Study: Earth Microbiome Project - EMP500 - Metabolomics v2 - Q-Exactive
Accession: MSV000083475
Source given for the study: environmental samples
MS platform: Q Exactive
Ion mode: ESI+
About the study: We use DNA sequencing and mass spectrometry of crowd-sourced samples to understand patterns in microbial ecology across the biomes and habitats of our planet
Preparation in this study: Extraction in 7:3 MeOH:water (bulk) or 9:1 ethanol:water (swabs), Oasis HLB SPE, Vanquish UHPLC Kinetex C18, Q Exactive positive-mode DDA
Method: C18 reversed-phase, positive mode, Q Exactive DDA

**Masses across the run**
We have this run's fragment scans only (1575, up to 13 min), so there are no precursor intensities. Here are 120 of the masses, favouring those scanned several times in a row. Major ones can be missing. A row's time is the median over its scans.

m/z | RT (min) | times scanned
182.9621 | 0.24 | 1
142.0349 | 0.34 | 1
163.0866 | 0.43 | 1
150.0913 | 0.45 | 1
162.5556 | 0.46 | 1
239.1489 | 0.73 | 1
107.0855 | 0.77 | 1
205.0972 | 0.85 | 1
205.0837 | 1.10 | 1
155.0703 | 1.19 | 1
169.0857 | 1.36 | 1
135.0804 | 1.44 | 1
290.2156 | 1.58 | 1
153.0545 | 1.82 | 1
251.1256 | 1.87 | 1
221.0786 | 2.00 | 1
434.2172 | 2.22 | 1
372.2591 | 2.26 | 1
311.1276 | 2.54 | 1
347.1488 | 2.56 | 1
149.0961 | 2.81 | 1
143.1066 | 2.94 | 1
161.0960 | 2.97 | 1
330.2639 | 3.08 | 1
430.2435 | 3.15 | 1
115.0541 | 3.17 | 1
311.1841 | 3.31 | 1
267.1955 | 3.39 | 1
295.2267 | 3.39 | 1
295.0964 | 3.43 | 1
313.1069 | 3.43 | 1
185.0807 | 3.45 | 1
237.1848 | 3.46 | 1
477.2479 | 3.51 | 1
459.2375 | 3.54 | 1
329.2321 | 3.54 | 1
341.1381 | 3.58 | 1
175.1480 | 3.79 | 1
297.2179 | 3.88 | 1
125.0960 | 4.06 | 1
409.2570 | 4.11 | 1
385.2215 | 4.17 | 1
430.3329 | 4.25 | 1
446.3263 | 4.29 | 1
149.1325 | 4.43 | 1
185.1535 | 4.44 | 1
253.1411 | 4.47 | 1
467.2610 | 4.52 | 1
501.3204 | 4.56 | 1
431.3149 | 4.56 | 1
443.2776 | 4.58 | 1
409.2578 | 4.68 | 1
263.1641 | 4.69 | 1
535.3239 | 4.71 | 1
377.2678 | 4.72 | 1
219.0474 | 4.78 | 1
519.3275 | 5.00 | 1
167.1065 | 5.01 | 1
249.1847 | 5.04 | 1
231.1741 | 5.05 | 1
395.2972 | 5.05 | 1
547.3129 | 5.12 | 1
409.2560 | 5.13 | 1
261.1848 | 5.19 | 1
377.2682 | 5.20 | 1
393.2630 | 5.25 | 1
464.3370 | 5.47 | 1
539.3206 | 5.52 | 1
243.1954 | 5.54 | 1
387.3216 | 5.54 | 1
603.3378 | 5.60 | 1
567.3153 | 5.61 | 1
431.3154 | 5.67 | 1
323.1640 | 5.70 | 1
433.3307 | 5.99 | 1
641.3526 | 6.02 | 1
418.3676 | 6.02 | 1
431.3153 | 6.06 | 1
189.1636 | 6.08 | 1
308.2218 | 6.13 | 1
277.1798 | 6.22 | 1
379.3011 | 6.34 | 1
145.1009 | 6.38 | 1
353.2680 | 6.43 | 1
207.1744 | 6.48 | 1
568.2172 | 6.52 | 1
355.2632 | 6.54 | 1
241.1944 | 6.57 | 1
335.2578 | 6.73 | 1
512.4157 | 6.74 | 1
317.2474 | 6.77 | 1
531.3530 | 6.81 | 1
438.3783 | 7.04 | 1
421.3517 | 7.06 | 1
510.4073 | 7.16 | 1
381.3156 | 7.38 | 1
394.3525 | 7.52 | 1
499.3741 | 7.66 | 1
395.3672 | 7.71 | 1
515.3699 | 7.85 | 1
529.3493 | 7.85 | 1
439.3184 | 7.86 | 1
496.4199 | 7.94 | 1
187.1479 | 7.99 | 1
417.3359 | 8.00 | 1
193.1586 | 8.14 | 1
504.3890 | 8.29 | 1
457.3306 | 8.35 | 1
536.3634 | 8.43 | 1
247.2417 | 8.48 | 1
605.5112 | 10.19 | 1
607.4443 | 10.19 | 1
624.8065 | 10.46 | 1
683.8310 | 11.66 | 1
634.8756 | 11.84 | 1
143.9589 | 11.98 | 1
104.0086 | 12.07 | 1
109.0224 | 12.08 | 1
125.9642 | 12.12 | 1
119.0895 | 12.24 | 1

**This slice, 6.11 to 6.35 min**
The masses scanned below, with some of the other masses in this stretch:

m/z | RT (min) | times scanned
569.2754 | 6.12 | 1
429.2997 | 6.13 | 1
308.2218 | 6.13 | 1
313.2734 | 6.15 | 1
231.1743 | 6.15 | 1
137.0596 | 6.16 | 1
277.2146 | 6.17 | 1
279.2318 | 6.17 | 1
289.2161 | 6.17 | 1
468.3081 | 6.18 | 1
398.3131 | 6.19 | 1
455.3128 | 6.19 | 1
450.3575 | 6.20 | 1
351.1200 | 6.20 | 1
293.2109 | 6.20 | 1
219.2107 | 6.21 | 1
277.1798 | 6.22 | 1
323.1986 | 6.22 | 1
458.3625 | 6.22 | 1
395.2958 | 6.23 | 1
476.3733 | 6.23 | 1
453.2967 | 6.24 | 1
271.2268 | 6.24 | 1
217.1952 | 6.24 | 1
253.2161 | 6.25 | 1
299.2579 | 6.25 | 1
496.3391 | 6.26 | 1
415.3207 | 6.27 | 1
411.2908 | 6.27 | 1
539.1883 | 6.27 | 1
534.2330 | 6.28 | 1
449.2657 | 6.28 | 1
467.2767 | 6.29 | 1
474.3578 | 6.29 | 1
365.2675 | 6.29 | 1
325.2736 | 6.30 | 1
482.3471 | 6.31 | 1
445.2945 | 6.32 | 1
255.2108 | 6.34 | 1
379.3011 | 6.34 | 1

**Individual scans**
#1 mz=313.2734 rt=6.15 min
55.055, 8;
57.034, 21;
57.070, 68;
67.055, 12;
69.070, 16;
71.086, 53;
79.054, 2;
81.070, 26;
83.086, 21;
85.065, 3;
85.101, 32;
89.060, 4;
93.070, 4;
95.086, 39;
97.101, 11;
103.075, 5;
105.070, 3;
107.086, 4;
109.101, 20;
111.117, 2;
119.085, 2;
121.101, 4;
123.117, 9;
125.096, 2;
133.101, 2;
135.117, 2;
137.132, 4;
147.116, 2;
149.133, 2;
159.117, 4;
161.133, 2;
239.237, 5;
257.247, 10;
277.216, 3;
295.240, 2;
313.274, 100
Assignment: Probably MG 16:0, C19H38O4, as [M+H-H2O]+.
Annotated peaks:
313.274 C19H37O3+ (precursor)
257.247 C16H33O2+ loss of C3H4O
239.237 C16H31O+ loss of C3H6O2
159.117 C12H15+
137.132 C10H17+
123.117 C9H15+
109.101 C8H13+
107.086 C8H11+
103.075 C5H11O2+
97.101 C7H13+
95.086 C7H11+
93.070 C7H9+
85.101 C6H13+
85.065 C5H9O+
83.086 C6H11+
81.070 C6H9+
71.086 C5H11+
69.070 C5H9+
67.055 C5H7+
57.070 C4H9+
57.034 C3H5O+
55.055 C4H7+

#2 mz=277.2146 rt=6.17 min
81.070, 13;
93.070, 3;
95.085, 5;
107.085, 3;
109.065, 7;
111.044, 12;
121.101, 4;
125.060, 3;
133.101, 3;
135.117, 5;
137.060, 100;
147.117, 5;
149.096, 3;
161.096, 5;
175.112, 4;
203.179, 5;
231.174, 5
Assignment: Best ion formula, uncertain: C16H30NaO2+. Another ion of the same compound would help confirm this.

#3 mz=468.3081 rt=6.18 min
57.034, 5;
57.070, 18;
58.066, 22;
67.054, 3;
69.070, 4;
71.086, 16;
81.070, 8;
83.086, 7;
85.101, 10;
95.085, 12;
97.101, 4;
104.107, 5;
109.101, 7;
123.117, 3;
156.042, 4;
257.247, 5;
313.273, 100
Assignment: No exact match. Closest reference: LPE 16:0 ([M+H]+ 454.2928), shifted by +14.0157 (+CH2). So [M+H]+ of C22H46NO7P. The link is tentative.
Annotated peaks:
313.273 C19H37O3+
257.247 C16H33O2+
123.117 C9H15+
109.101 C8H13+
97.101 C7H13+
95.085 C7H11+
85.101 C6H13+
83.086 C6H11+
81.070 C6H9+
71.086 C5H11+
69.070 C5H9+
67.054 C5H7+
57.070 C4H9+
57.034 C3H5O+

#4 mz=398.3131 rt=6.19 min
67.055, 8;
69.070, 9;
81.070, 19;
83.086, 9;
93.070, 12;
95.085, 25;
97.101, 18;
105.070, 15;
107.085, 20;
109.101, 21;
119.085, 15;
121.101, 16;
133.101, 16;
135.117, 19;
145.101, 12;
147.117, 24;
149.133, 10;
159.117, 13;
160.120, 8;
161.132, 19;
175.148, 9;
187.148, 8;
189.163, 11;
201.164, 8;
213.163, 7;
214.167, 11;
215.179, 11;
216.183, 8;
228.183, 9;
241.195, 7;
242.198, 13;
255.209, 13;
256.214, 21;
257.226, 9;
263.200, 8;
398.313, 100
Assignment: The ion is C27H41O2+. Class: Steroids and steroid derivatives. What was isolated is the M+1 isotope of that ion.

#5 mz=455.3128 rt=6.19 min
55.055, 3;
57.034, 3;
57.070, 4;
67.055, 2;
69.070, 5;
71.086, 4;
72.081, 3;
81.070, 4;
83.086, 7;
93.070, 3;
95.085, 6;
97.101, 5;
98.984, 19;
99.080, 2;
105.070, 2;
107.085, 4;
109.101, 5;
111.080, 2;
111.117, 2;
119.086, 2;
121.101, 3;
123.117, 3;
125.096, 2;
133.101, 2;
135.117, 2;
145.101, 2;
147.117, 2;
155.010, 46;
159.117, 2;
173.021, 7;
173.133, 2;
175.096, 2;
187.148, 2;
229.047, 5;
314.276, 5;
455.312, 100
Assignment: The ion is C27H44NaO4+. Class: Steroids and steroid derivatives. Another ion of the same compound would help confirm this.
Annotated peaks:
455.312 C27H44NaO4+ (precursor)
229.047 C11H10NaO4+
173.133 C13H17+
173.021 C8H6NaO3+
147.117 C11H15+
125.096 C8H13O+
123.117 C9H15+
119.086 C9H11+
111.117 C8H15+
111.080 C7H11O+
109.101 C8H13+
107.085 C8H11+
105.070 C8H9+
99.080 C6H11O+
97.101 C7H13+
95.085 C7H11+
93.070 C7H9+
83.086 C6H11+
81.070 C6H9+
71.086 C5H11+
69.070 C5H9+
57.070 C4H9+
57.034 C3H5O+
55.055 C4H7+

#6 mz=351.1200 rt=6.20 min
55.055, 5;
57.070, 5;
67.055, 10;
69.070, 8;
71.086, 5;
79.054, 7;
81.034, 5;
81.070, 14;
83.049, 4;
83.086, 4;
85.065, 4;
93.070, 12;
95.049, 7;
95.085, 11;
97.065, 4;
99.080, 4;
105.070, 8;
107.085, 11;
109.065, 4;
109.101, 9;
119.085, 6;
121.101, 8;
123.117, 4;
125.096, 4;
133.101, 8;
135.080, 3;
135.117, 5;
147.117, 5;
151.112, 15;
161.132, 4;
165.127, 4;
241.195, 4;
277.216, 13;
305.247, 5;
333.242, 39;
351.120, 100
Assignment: C19H20NaO5+; most likely C19H20O5 as [M+Na]+. No structure assigned. Another ion of the same compound would help confirm this.
Annotated peaks:
351.120 C19H20NaO5+ (precursor)
165.127 C11H17O+
161.132 C12H17+
151.112 C10H15O+
147.117 C11H15+
135.117 C10H15+
135.080 C9H11O+
125.096 C8H13O+
123.117 C9H15+
119.085 C9H11+
109.101 C8H13+
109.065 C7H9O+
107.085 C8H11+
105.070 C8H9+
99.080 C6H11O+
97.065 C6H9O+
95.085 C7H11+
95.049 C6H7O+
93.070 C7H9+
85.065 C5H9O+
83.086 C6H11+
83.049 C5H7O+
81.070 C6H9+
81.034 C5H5O+
79.054 C6H7+
71.086 C5H11+
69.070 C5H9+
67.055 C5H7+
57.070 C4H9+
55.055 C4H7+

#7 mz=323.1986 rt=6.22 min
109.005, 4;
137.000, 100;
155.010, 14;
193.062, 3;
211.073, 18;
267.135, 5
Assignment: Likely butyl 3-dibutoxyphosphorylpropanoate, CCCCOC(=O)CCP(=O)(OCCCC)OCCCC (C15H31O5P, [M+H]+). Class: Organic phosphonic acids and derivatives.
Ranked candidates for C15H31O5P [M+H]+:
butyl 3-dibutoxyphosphorylpropanoate, CCCCOC(=O)CCP(=O)(OCCCC)OCCCC (73%)
none of these (27%)
Annotated peaks:
267.135 C11H24O5P+ loss of C4H8
211.073 C7H16O5P+
155.010 C3H8O5P+
137.000 C3H6O4P+
109.005 C2H6O3P+

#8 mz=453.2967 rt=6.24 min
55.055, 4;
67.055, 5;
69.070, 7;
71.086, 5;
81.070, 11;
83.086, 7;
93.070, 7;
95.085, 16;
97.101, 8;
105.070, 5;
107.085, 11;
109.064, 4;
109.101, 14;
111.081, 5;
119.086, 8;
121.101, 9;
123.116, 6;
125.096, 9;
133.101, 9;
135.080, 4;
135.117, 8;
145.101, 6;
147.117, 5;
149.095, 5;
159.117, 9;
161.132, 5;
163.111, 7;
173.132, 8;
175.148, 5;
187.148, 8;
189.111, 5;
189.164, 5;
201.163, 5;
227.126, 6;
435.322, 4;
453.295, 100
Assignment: Best ion formula, uncertain: C27H42NaO4+. Another ion of the same compound would help confirm this.
Annotated peaks:
453.295 C27H42NaO4+ (precursor)
227.126 C10H20NaO4+
201.163 C15H21+
189.164 C14H21+
187.148 C14H19+
175.148 C13H19+
173.132 C13H17+
163.111 C11H15O+
161.132 C12H17+
159.117 C12H15+
149.095 C10H13O+
147.117 C11H15+
135.117 C10H15+
135.080 C9H11O+
125.096 C8H13O+
123.116 C9H15+
119.086 C9H11+
111.081 C7H11O+
109.101 C8H13+
109.064 C7H9O+
107.085 C8H11+
105.070 C8H9+
97.101 C7H13+
95.085 C7H11+
93.070 C7H9+
83.086 C6H11+
81.070 C6H9+
71.086 C5H11+
69.070 C5H9+
67.055 C5H7+
55.055 C4H7+

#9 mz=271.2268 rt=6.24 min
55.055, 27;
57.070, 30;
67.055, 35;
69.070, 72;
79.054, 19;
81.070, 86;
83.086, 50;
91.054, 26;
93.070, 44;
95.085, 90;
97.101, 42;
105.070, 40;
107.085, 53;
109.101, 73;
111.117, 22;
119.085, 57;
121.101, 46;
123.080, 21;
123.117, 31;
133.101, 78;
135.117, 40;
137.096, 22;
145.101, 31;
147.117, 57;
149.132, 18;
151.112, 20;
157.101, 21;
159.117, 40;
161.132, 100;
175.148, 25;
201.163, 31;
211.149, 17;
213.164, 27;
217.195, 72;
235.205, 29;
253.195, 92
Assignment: Best ion formula, uncertain: C16H31O3+.
Annotated peaks:
235.205 C16H27O+ loss of 2 H2O
217.195 C16H25+ loss of 3 H2O
201.163 C15H21+
175.148 C13H19+
149.132 C11H17+
147.117 C11H15+
137.096 C9H13O+
135.117 C10H15+
123.117 C9H15+
123.080 C8H11O+
119.085 C9H11+
111.117 C8H15+
109.101 C8H13+
107.085 C8H11+
105.070 C8H9+
97.101 C7H13+
95.085 C7H11+
93.070 C7H9+
91.054 C7H7+
83.086 C6H11+
81.070 C6H9+
79.054 C6H7+
69.070 C5H9+
67.055 C5H7+
57.070 C4H9+
55.055 C4H7+

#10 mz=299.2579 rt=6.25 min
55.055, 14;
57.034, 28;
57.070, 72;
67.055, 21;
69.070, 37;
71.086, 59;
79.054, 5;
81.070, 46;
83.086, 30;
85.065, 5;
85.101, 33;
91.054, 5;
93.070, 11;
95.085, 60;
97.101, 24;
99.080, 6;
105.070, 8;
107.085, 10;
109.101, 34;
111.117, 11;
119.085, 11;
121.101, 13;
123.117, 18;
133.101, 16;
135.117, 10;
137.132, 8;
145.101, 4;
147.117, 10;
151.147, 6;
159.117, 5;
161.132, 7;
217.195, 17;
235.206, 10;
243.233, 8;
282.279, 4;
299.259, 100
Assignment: C18H35O3+; most likely C18H34O3 as [M+H]+. No structure assigned. Class: Fatty Acyls.
Annotated peaks:
299.259 C18H35O3+ (precursor)
235.206 C16H27O+
217.195 C16H25+
161.132 C12H17+
159.117 C12H15+
151.147 C11H19+
147.117 C11H15+
137.132 C10H17+
135.117 C10H15+
123.117 C9H15+
119.085 C9H11+
111.117 C8H15+
109.101 C8H13+
107.085 C8H11+
105.070 C8H9+
99.080 C6H11O+
97.101 C7H13+
95.085 C7H11+
93.070 C7H9+
91.054 C7H7+
85.101 C6H13+
85.065 C5H9O+
83.086 C6H11+
81.070 C6H9+
79.054 C6H7+
71.086 C5H11+
69.070 C5H9+
67.055 C5H7+
57.070 C4H9+
57.034 C3H5O+
55.055 C4H7+

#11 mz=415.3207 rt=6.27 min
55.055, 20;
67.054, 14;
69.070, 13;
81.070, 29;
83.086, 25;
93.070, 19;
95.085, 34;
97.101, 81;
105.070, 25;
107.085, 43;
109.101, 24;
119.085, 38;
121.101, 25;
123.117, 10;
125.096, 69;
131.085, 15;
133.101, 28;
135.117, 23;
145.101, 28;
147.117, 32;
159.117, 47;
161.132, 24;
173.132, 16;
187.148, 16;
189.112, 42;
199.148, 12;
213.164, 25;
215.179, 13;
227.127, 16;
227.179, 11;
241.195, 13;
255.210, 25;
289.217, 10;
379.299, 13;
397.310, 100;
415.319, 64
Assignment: [M+H-2H2O]+ of C27H46O5; probably trihydroxycholestanoic acid, CC(CCCC(C)C1CCC2C3C(O)CC4CC(O)CCC4(C)C3CC(O)C12C)C(=O)O or a near isomer. Class: Steroids and steroid derivatives.
Ranked candidates for C27H46O5 [M+H-2H2O]+:
trihydroxycholestanoic acid, CC(CCCC(C)C1CCC2C3C(O)CC4CC(O)CCC4(C)C3CC(O)C12C)C(=O)O (20%)
CC(CCCC(C)C1CC(O)C2C3C(O)CC4CC(O)CCC4(C)C3CCC12C)C(=O)O (6%)
CCC1C(O)C2C(CC(O)C3(C)C(C(C)CC(C)C(=O)O)CCC23)C2(C)CCC(O)CC12 (4%)
none of these (70%)
Annotated peaks:
415.319 C27H43O3+ (precursor)
397.310 C27H41O2+ loss of H2O
379.299 C27H39O+ loss of 2 H2O
255.210 C19H27+
241.195 C18H25+
227.179 C17H23+
215.179 C16H23+
213.164 C16H21+
199.148 C15H19+
187.148 C14H19+
173.132 C13H17+
161.132 C12H17+
159.117 C12H15+
147.117 C11H15+
135.117 C10H15+
131.085 C10H11+
125.096 C8H13O+
123.117 C9H15+
119.085 C9H11+
109.101 C8H13+
107.085 C8H11+
105.070 C8H9+
97.101 C7H13+
95.085 C7H11+
93.070 C7H9+
83.086 C6H11+
81.070 C6H9+
69.070 C5H9+
67.054 C5H7+
55.055 C4H7+

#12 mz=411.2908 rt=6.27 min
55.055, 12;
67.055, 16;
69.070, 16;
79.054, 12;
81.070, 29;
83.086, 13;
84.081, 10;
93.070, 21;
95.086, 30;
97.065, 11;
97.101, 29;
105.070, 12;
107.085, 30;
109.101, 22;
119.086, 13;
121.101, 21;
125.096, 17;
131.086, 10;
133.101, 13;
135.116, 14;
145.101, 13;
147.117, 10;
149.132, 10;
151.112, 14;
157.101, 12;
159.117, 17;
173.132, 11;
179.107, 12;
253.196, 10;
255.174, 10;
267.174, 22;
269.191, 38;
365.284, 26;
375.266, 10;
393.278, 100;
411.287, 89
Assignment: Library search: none. No formula scored well. Precursor loses CH2O2 to 365.284. Low-mass fragments fit 173.132 C13H17+, 159.117 C12H15+, 157.101 C12H13+, 151.112 C10H15O+, 149.132 C11H17+, 147.117 C11H15+, 135.116 C10H15+, 131.086 C10H11+, 125.096 C8H13O+, 119.086 C9H11+, 109.101 C8H13+, 107.085 C8H11+, 105.070 C8H9+, 97.101 C7H13+, 97.065 C6H9O+, 95.086 C7H11+, 93.070 C7H9+, 84.081 C5H10N+, 83.086 C6H11+, 81.070 C6H9+, 79.054 C6H7+, 69.070 C5H9+, 67.055 C5H7+.

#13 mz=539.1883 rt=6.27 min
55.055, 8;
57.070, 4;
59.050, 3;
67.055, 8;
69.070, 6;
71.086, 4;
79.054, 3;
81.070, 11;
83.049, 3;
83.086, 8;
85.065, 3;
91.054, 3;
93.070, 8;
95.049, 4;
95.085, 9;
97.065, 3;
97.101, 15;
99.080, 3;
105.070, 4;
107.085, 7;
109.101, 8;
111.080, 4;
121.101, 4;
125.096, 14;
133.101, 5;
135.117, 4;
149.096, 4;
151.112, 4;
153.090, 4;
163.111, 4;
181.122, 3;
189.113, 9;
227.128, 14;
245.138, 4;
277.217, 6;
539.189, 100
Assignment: C27H32NaO10+; most likely C27H32O10 as [M+Na]+. No structure assigned. Class: Benzene and substituted derivatives. Another ion of the same compound would help confirm this.
Annotated peaks:
539.189 C27H32NaO10+ (precursor)
245.138 C12H21O5+
227.128 C12H19O4+
189.113 C9H17O4+
181.122 C11H17O2+
163.111 C11H15O+
153.090 C9H13O2+
151.112 C10H15O+
149.096 C10H13O+
135.117 C10H15+
125.096 C8H13O+
111.080 C7H11O+
109.101 C8H13+
107.085 C8H11+
105.070 C8H9+
99.080 C6H11O+
97.101 C7H13+
97.065 C6H9O+
95.085 C7H11+
95.049 C6H7O+
93.070 C7H9+
91.054 C7H7+
85.065 C5H9O+
83.086 C6H11+
83.049 C5H7O+
81.070 C6H9+
79.054 C6H7+
71.086 C5H11+
69.070 C5H9+
67.055 C5H7+
59.050 C3H7O+
57.070 C4H9+
55.055 C4H7+

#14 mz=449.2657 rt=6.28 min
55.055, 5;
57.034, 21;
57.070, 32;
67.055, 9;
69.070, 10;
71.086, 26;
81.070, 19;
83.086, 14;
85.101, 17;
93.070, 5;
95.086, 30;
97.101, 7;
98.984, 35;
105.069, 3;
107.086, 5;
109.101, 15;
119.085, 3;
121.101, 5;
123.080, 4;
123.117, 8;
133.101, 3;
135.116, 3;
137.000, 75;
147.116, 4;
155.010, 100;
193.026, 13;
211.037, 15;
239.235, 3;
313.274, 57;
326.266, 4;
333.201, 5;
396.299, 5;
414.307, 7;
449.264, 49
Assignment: Best ion formula, uncertain: C22H42O7P+. Another ion of the same compound would help confirm this.
Annotated peaks:
449.264 C22H42O7P+ (precursor)
313.274 C19H37O3+
211.037 C6H12O6P+
193.026 C6H10O5P+
155.010 C3H8O5P+
137.000 C3H6O4P+
123.117 C9H15+
109.101 C8H13+
107.086 C8H11+
98.984 H4O4P+
97.101 C7H13+
95.086 C7H11+
93.070 C7H9+
85.101 C6H13+
83.086 C6H11+
81.070 C6H9+
71.086 C5H11+
69.070 C5H9+
67.055 C5H7+
57.070 C4H9+
57.034 C3H5O+
55.055 C4H7+

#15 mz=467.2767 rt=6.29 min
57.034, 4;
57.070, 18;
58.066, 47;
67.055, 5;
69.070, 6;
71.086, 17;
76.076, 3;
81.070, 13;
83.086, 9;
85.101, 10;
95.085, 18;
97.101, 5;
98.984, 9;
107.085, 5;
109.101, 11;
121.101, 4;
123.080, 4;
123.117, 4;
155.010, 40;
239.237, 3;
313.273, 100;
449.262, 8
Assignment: The ion is C27H40NaO5+. Another ion of the same compound would help confirm this.
Annotated peaks:
313.273 C19H37O3+
109.101 C8H13+
107.085 C8H11+
97.101 C7H13+
95.085 C7H11+
85.101 C6H13+
83.086 C6H11+
81.070 C6H9+
71.086 C5H11+
69.070 C5H9+
67.055 C5H7+
57.070 C4H9+
57.034 C3H5O+

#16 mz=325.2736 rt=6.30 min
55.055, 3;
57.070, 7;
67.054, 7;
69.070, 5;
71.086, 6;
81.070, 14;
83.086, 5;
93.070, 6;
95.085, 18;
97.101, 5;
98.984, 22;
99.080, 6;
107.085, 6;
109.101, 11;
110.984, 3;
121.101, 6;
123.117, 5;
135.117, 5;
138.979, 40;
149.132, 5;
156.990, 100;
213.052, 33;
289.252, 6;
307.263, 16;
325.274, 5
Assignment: C20H37O3+; most likely C20H36O3 as [M+H]+. No structure assigned. Some main peaks are unassigned, so the spectrum may be mixed.

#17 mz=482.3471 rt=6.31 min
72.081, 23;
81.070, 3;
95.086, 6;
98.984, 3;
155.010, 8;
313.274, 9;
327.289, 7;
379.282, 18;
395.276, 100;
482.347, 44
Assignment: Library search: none. No formula scored well. Low-mass fragments fit 95.086 C7H11+, 72.081 C4H10N+.

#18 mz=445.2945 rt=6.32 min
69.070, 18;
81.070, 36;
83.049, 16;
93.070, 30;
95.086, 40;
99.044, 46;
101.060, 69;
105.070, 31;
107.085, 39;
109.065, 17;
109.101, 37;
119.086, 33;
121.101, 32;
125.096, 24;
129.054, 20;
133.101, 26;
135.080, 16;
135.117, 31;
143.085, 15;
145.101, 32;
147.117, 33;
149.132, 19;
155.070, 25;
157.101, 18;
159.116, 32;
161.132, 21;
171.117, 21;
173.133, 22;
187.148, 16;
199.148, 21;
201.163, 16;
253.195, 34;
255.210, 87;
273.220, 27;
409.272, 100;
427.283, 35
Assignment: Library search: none. No formula scored well. Precursor loses H2O to 427.283, 2 H2O to 409.272. Low-mass fragments fit 173.133 C13H17+, 171.117 C13H15+, 161.132 C12H17+, 157.101 C12H13+, 155.070 C8H11O3+, 149.132 C11H17+, 147.117 C11H15+, 143.085 C11H11+, 135.117 C10H15+, 135.080 C9H11O+, 129.054 C6H9O3+, 125.096 C8H13O+, 119.086 C9H11+, 109.101 C8H13+, 109.065 C7H9O+, 107.085 C8H11+, 105.070 C8H9+, 101.060 C5H9O2+, 99.044 C5H7O2+, 95.086 C7H11+, 93.070 C7H9+, 83.049 C5H7O+, 81.070 C6H9+, 69.070 C5H9+.

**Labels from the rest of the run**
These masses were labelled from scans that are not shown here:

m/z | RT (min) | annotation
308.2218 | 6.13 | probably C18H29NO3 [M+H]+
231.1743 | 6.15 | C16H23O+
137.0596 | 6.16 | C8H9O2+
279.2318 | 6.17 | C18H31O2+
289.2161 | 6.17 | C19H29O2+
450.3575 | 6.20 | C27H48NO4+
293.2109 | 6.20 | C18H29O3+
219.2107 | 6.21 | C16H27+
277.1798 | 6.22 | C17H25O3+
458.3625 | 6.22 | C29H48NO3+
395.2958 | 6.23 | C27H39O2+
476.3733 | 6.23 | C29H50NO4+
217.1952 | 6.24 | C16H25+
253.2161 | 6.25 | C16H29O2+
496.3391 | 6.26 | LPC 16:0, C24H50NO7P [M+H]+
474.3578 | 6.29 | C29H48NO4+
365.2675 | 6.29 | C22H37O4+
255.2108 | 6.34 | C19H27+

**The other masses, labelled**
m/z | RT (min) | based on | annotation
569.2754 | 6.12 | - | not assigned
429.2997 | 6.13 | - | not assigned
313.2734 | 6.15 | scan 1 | likely MG 16:0, C19H38O4 [M+H-H2O]+
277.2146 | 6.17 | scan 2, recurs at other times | tentatively C16H30NaO2+ (perhaps background, or a peak's tail)
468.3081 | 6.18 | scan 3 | probably C22H46NO7P [M+H]+
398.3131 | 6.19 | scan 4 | perhaps an isotope peak of C27H41O2+
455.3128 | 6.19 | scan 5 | probably C27H44NaO4+
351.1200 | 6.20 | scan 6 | probably C19H20O5 [M+Na]+
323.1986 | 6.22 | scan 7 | likely butyl 3-dibutoxyphosphorylpropanoate, C15H31O5P [M+H]+, usually a lab contaminant
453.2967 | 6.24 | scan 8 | tentatively C27H42NaO4+
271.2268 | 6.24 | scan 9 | tentatively C16H31O3+
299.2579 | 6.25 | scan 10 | probably C18H34O3 [M+H]+
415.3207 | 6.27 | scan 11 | likely trihydroxycholestanoic acid or an isomer, C27H46O5 [M+H-2H2O]+
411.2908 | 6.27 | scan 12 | not assigned
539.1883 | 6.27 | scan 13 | probably C27H32O10 [M+Na]+
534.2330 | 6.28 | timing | probably [M+NH4]+ of the molecule that gives 539.1883 (C27H32O10)
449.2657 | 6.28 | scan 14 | tentatively C22H42O7P+
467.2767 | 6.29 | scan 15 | probably C27H40NaO5+
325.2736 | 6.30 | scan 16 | probably C20H36O3 [M+H]+ (the spectrum may be mixed)
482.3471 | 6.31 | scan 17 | not assigned
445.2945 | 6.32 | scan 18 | not assigned
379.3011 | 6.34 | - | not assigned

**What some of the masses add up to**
- At 6.27 min, 2 masses probably come from one molecule, C27H32O10: 539.1883 [M+Na]+ and 534.2330 [M+NH4]+.